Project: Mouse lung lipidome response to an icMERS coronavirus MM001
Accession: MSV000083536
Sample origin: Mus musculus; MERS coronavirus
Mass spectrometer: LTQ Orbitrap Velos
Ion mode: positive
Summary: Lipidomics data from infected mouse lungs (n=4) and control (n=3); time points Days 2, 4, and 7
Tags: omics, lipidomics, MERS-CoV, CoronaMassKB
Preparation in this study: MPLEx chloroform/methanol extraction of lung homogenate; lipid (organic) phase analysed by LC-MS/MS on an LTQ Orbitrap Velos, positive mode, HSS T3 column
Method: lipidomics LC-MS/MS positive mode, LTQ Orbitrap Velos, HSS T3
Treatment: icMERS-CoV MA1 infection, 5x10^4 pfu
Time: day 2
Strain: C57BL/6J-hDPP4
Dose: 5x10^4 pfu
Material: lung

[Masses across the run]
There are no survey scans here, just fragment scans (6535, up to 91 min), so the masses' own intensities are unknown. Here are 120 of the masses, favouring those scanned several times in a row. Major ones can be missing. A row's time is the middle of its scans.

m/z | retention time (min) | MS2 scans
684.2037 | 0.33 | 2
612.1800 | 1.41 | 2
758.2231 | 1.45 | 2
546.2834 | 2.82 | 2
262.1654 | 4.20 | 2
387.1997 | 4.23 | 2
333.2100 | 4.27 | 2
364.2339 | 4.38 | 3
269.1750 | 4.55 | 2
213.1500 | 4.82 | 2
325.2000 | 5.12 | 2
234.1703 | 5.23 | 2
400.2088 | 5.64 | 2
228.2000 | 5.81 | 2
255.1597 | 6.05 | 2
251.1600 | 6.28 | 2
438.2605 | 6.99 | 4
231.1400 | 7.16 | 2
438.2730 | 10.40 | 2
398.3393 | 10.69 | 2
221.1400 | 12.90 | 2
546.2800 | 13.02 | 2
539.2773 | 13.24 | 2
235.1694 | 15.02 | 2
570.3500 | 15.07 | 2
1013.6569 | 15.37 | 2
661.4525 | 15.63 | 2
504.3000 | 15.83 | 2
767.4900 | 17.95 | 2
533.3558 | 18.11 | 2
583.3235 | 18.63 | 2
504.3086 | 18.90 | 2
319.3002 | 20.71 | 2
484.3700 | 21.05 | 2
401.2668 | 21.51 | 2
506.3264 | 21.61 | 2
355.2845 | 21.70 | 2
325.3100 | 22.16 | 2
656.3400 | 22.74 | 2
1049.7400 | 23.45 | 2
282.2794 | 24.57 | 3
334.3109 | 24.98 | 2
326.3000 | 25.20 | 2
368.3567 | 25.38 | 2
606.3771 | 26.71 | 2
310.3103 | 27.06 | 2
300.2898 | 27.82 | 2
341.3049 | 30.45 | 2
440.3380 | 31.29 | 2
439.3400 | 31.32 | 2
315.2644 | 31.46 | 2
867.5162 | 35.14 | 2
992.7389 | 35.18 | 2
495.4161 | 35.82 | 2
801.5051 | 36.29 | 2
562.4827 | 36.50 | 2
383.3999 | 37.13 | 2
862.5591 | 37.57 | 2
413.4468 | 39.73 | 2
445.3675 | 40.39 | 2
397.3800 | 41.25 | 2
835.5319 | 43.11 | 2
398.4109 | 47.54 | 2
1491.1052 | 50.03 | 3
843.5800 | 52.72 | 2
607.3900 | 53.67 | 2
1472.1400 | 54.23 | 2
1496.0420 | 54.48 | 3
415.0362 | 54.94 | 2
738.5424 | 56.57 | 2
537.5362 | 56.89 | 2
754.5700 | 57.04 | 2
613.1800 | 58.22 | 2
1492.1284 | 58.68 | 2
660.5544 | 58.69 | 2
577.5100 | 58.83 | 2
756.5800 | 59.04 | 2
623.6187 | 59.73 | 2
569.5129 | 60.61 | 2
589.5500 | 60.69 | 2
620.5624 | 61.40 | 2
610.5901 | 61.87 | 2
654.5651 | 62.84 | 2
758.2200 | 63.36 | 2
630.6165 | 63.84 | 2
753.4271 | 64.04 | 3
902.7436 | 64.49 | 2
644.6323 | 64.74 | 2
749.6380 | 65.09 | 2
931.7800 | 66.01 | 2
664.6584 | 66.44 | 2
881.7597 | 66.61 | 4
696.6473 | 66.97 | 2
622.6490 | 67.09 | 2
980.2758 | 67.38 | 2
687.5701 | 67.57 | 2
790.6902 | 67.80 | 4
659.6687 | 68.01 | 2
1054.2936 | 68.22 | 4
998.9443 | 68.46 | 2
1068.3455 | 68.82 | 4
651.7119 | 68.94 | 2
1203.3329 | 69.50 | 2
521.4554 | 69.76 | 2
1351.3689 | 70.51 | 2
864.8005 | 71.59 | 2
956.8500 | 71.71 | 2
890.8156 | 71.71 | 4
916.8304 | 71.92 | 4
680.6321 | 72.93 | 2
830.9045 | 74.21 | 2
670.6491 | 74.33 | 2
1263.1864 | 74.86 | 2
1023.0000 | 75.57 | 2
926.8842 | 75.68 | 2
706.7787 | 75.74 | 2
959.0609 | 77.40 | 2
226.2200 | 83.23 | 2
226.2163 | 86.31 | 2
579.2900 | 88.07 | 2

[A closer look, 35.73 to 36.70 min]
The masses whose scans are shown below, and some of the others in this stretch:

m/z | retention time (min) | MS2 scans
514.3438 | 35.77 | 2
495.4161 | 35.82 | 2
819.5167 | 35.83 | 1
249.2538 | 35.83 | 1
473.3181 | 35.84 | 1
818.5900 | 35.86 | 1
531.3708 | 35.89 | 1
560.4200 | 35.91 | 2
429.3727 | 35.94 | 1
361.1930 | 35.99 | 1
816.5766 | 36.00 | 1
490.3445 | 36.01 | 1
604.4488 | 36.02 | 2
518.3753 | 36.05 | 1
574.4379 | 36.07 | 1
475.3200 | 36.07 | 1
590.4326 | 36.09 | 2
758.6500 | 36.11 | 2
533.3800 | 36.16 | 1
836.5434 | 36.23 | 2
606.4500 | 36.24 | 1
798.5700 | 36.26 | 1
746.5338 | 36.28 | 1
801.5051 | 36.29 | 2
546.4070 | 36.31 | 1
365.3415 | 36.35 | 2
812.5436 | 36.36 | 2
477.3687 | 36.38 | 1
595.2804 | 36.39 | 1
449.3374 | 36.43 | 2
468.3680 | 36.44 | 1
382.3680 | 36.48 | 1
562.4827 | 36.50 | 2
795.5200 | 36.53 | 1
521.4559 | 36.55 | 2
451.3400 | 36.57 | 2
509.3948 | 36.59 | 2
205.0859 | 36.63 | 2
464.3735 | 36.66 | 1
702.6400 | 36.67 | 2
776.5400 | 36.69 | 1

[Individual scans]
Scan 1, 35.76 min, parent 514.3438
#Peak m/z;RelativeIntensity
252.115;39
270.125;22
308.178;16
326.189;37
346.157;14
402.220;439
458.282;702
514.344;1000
Ion formula probably C31H49NO3P+. Another ion of the same compound would help confirm this.
Peaks:
  326.189 = C17H29NO3P+
  402.220 = C23H33NO3P+
  458.282 = C27H41NO3P+
  514.344 = C31H49NO3P+ (precursor)

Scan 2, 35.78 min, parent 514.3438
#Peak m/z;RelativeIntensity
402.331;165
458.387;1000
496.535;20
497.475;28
Ion formula probably C31H49NO3P+. Another ion of the same compound would help confirm this. Much of the strong signal is not assigned to this ion.

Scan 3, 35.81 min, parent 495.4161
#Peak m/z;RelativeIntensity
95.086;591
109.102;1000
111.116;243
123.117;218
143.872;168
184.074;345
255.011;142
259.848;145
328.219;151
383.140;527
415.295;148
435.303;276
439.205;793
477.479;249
Fragments with one fitting formula: 123.117 C9H15+, 111.116 C8H15+, 109.102 C8H13+, 95.086 C7H11+. Formula: undetermined. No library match.

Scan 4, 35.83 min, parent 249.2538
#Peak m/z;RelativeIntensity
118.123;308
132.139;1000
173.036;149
Fragments with one fitting formula: 132.139 C7H18NO+, 118.123 C6H16NO+. Formula: undetermined. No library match.

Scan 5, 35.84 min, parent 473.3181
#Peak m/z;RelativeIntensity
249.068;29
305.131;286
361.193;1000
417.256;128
Ion C29H46O3P+, likely [M+H]+ of C29H45O3P; structure open. Likely class: Benzene and substituted derivatives.
Peaks:
  305.131 = C17H22O3P+
  361.193 = C21H30O3P+
  417.256 = C25H38O3P+
Chance of each structure for C29H45O3P [M+H]+:
  0.25 CC(C)(C)c1ccc(OP(C)(=O)Oc2ccc(C(C)(C)C)cc2C(C)(C)C)c(C(C)(C)C)c1
  0.14 bis(2,4-ditert-butylphenyl) methyl phosphite, COP(Oc1ccc(C(C)(C)C)cc1C(C)(C)C)Oc1ccc(C(C)(C)C)cc1C(C)(C)C
  0.11 Cc1cc(C(C)(C)C)c(OP(O)Oc2ccc(C(C)(C)C)cc2C(C)(C)C)c(C(C)(C)C)c1
  0.50 none of these

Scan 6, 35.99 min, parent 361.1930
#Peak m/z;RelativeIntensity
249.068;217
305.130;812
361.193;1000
Ion formula probably C21H30O3P+.
Peaks:
  249.068 = C13H14O3P+
  305.130 = C17H22O3P+
  361.193 = C21H30O3P+ (precursor)
Chance of each structure for C21H29O3P [M+H]+:
  0.19 CC(C)(C)c1ccc(OP(C)(=O)Oc2ccc(C(C)(C)C)cc2)cc1
  0.03 CC(C)(C)c1ccccc1OP(C)(=O)Oc1ccccc1C(C)(C)C (in silico)
  0.78 none of these

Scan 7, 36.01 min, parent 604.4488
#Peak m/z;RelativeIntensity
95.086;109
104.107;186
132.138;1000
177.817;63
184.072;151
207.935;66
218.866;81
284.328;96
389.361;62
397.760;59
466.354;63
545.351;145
Fragments with one fitting formula: 132.138 C7H18NO+, 104.107 C5H14NO+, 95.086 C7H11+. Possible markers: 104.107 (choline). Formula: undetermined. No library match.

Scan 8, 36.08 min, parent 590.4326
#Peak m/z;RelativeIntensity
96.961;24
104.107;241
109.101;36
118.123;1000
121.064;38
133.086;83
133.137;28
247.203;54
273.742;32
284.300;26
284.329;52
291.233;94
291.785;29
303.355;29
Fragments with one fitting formula: 118.123 C6H16NO+, 104.107 C5H14NO+. Possible markers: 104.107 (choline). Formula: undetermined. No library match.

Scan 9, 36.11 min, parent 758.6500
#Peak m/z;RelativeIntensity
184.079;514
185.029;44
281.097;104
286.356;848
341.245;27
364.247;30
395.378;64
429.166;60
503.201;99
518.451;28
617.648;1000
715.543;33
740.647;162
A weak lead: HexCer 38:0;O2, C44H87NO8, [M+H]+. Much of the strong signal is not assigned to this ion.

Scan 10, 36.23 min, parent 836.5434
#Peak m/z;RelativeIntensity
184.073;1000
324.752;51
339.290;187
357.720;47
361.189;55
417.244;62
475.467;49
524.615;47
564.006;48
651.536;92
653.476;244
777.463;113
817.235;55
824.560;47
Tentatively CCCc1oc(CCCCCCCCC(=O)OCC(COP(=O)([O-])OCC[N+](C)(C)C)OC(=O)CCCC=CCC=CCC=CCC=CCCCCCO)c(C)c1C or a related isomer (C46H78NO10P, [M+H]+). Likely class: Glycerophospholipids.
Peaks:
  184.073 = C5H15NO4P+
  339.290 = C21H39O3+
  417.244 = C28H33O3+

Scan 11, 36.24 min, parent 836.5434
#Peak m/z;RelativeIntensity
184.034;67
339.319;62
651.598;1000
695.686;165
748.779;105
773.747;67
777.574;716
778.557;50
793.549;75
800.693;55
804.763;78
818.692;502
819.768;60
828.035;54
The ion is C46H79NO10P+. A better scan would help confirm this.

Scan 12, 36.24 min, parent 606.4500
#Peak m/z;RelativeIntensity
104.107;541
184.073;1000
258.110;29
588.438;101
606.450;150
LPC 24:1, C32H64NO7P, [M+H]+; lysophosphatidylcholine by its class-specific fragments.
Peaks:
  104.107 = C5H14NO+
  184.073 = C5H15NO4P+
  588.438 = C32H63NO6P+
  606.450 = C32H65NO7P+ (precursor)

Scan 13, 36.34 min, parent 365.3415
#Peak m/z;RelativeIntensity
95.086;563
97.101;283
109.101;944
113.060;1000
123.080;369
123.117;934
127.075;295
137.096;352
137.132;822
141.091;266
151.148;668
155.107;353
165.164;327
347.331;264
The ion is C24H45O2+.
Peaks:
  95.086 = C7H11+
  97.101 = C7H13+
  109.101 = C8H13+
  113.060 = C6H9O2+
  123.080 = C8H11O+
  123.117 = C9H15+
  127.075 = C7H11O2+
  137.096 = C9H13O+
  137.132 = C10H17+
  141.091 = C8H13O2+
  151.148 = C11H19+
  155.107 = C9H15O2+
  165.164 = C12H21+
  347.331 = C24H43O+

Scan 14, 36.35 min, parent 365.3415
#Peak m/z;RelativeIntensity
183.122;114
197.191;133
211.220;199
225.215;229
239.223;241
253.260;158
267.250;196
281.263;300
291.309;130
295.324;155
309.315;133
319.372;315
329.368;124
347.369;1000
The ion is C24H45O2+. A better scan would help confirm this. Much of the strong signal is not assigned to this ion.

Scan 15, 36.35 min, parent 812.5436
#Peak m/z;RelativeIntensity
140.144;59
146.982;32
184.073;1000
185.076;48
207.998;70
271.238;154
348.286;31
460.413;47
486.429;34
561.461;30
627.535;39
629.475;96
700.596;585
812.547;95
Ion C44H79NO10P+, likely [M+H]+ of C44H78NO10P; structure open. Likely class: Glycerophospholipids.
Peaks:
  140.144 = C9H18N+
  184.073 = C5H15NO4P+
  812.547 = C44H79NO10P+ (precursor)

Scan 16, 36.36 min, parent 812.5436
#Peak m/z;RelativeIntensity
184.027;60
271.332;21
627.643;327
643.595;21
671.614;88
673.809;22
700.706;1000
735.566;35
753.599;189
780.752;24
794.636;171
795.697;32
The ion is C44H79NO10P+. A better scan would help confirm this. Much of the strong signal is not assigned to this ion.

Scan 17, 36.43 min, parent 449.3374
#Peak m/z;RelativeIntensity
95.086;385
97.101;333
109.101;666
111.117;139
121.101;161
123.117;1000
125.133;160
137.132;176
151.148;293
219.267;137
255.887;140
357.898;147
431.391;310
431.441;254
Fragments with one fitting formula: 125.133 C9H17+, 123.117 C9H15+, 121.101 C9H13+, 111.117 C8H15+, 109.101 C8H13+, 97.101 C7H13+, 95.086 C7H11+. Formula candidates: C26H45N2O4+, score 0.16. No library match.

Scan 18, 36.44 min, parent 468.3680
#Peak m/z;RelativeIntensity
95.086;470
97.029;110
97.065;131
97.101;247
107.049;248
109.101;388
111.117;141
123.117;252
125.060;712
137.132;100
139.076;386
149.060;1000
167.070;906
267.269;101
Ion formula probably C27H50NO5+.
Peaks:
  95.086 = C7H11+
  97.029 = C5H5O2+
  97.065 = C6H9O+
  97.101 = C7H13+
  107.049 = C7H7O+
  109.101 = C8H13+
  111.117 = C8H15+
  123.117 = C9H15+
  125.060 = C7H9O2+
  137.132 = C10H17+
  139.076 = C8H11O2+
  149.060 = C9H9O2+
  167.070 = C9H11O3+
  267.269 = C18H35O+

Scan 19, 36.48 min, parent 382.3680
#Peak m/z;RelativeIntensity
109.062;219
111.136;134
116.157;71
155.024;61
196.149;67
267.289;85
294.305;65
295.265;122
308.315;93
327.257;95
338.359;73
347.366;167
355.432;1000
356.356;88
The ion is C24H48NO2+. A better scan would help confirm this. Much of the strong signal is not assigned to this ion.

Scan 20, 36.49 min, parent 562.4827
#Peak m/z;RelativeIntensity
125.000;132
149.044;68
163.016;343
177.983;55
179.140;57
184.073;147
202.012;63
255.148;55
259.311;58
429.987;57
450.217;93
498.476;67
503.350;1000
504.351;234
The ion is C35H64NO4+. Another ion of the same compound would help confirm this.

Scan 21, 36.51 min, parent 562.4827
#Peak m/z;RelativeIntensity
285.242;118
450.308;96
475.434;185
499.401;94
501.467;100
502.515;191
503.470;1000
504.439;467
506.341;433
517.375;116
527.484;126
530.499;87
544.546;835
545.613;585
The ion is C35H64NO4+. Another ion of the same compound would help confirm this.

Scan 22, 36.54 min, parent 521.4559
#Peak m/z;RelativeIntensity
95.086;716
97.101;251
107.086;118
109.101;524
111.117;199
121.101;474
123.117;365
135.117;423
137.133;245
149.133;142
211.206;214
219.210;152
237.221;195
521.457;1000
Ion C33H61O4+, likely [M+H-H2O]+ of C33H62O5; structure open. Likely class: Glycerolipids.
Peaks:
  95.086 = C7H11+
  97.101 = C7H13+
  107.086 = C8H11+
  109.101 = C8H13+
  111.117 = C8H15+
  121.101 = C9H13+
  123.117 = C9H15+
  135.117 = C10H15+
  137.133 = C10H17+
  149.133 = C11H17+
  211.206 = C14H27O+
  219.210 = C16H27+
  237.221 = C16H29O+
  521.457 = C33H61O4+ (precursor)

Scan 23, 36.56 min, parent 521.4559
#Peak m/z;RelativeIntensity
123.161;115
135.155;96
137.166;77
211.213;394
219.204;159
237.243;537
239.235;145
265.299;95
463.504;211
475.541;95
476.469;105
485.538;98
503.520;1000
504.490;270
The ion is C33H61O4+. A better scan would help confirm this.

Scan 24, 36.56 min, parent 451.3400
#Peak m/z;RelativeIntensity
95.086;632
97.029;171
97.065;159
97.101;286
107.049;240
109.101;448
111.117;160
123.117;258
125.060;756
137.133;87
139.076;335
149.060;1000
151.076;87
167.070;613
Fragments with one fitting formula: 137.133 C10H17+, 123.117 C9H15+, 111.117 C8H15+, 109.101 C8H13+, 97.101 C7H13+, 95.086 C7H11+. Formula: undetermined. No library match.

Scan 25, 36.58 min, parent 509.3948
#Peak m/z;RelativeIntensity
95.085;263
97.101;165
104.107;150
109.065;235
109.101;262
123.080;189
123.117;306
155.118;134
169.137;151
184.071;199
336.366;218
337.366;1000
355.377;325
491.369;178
Fragments with one fitting formula: 123.117 C9H15+, 109.101 C8H13+, 104.107 C5H14NO+, 97.101 C7H13+, 95.085 C7H11+. Possible markers: 104.107 (choline). Formula: undetermined. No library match.

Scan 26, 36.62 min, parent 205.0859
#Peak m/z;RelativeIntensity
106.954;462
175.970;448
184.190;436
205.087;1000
Ion formula probably C12H13O3+. A better scan would help confirm this.

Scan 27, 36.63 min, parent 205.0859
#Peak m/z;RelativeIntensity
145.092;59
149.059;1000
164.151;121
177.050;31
Ion formula probably C12H13O3+.
Peaks:
  149.059 = C9H9O2+

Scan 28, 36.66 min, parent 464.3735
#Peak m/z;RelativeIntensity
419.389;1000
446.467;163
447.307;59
Ion formula probably C28H50NO4+. Much of the strong signal is not assigned to this ion.

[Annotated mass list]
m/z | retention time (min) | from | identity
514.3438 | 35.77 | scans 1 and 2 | tentatively C31H49NO3P+
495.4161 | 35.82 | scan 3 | not assigned
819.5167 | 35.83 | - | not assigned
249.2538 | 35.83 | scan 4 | not assigned
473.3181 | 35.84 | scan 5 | probably C29H45O3P [M+H]+
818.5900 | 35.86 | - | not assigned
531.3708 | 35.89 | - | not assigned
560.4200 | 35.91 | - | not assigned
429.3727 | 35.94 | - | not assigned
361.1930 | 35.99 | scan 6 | tentatively C21H30O3P+
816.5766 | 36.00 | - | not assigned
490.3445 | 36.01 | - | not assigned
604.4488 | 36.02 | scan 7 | not assigned
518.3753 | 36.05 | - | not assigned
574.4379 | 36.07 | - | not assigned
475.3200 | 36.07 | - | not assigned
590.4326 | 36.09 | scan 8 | not assigned
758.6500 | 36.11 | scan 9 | tentatively HexCer 38:0;O2, C44H87NO8 [M+H]+ (the spectrum may be mixed)
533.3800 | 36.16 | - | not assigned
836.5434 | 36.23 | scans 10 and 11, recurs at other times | tentatively CCCc1oc(CCCCCCCCC(=O)OCC(COP(=O)([O-])OCC[N+](C)(C)C)OC(=O)CCCC=CCC=CCC=CCC=CCCCCCO)c(C)c1C or an isomer, C46H78NO10P [M+H]+ (perhaps background, or a peak's tail)
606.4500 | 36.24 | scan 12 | LPC 24:1, C32H64NO7P [M+H]+
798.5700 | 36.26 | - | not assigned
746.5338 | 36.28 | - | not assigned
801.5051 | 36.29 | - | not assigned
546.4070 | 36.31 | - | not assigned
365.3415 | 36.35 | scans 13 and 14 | C24H45O2+
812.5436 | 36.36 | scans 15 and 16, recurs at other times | probably C44H78NO10P [M+H]+ (perhaps background, or a peak's tail)
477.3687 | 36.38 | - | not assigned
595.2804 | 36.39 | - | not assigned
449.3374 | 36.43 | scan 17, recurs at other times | not assigned (perhaps background, or a peak's tail)
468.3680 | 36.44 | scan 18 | tentatively C27H50NO5+
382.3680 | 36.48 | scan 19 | probably C24H48NO2+ (the spectrum may be mixed)
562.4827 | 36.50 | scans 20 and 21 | probably C35H64NO4+
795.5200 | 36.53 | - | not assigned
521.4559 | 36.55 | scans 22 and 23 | probably C33H62O5 [M+H-H2O]+
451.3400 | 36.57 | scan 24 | not assigned
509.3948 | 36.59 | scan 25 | not assigned
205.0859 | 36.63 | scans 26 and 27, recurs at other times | tentatively C12H13O3+ (perhaps background, or a peak's tail)
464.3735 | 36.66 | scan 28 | tentatively C28H50NO4+ (the spectrum may be mixed)
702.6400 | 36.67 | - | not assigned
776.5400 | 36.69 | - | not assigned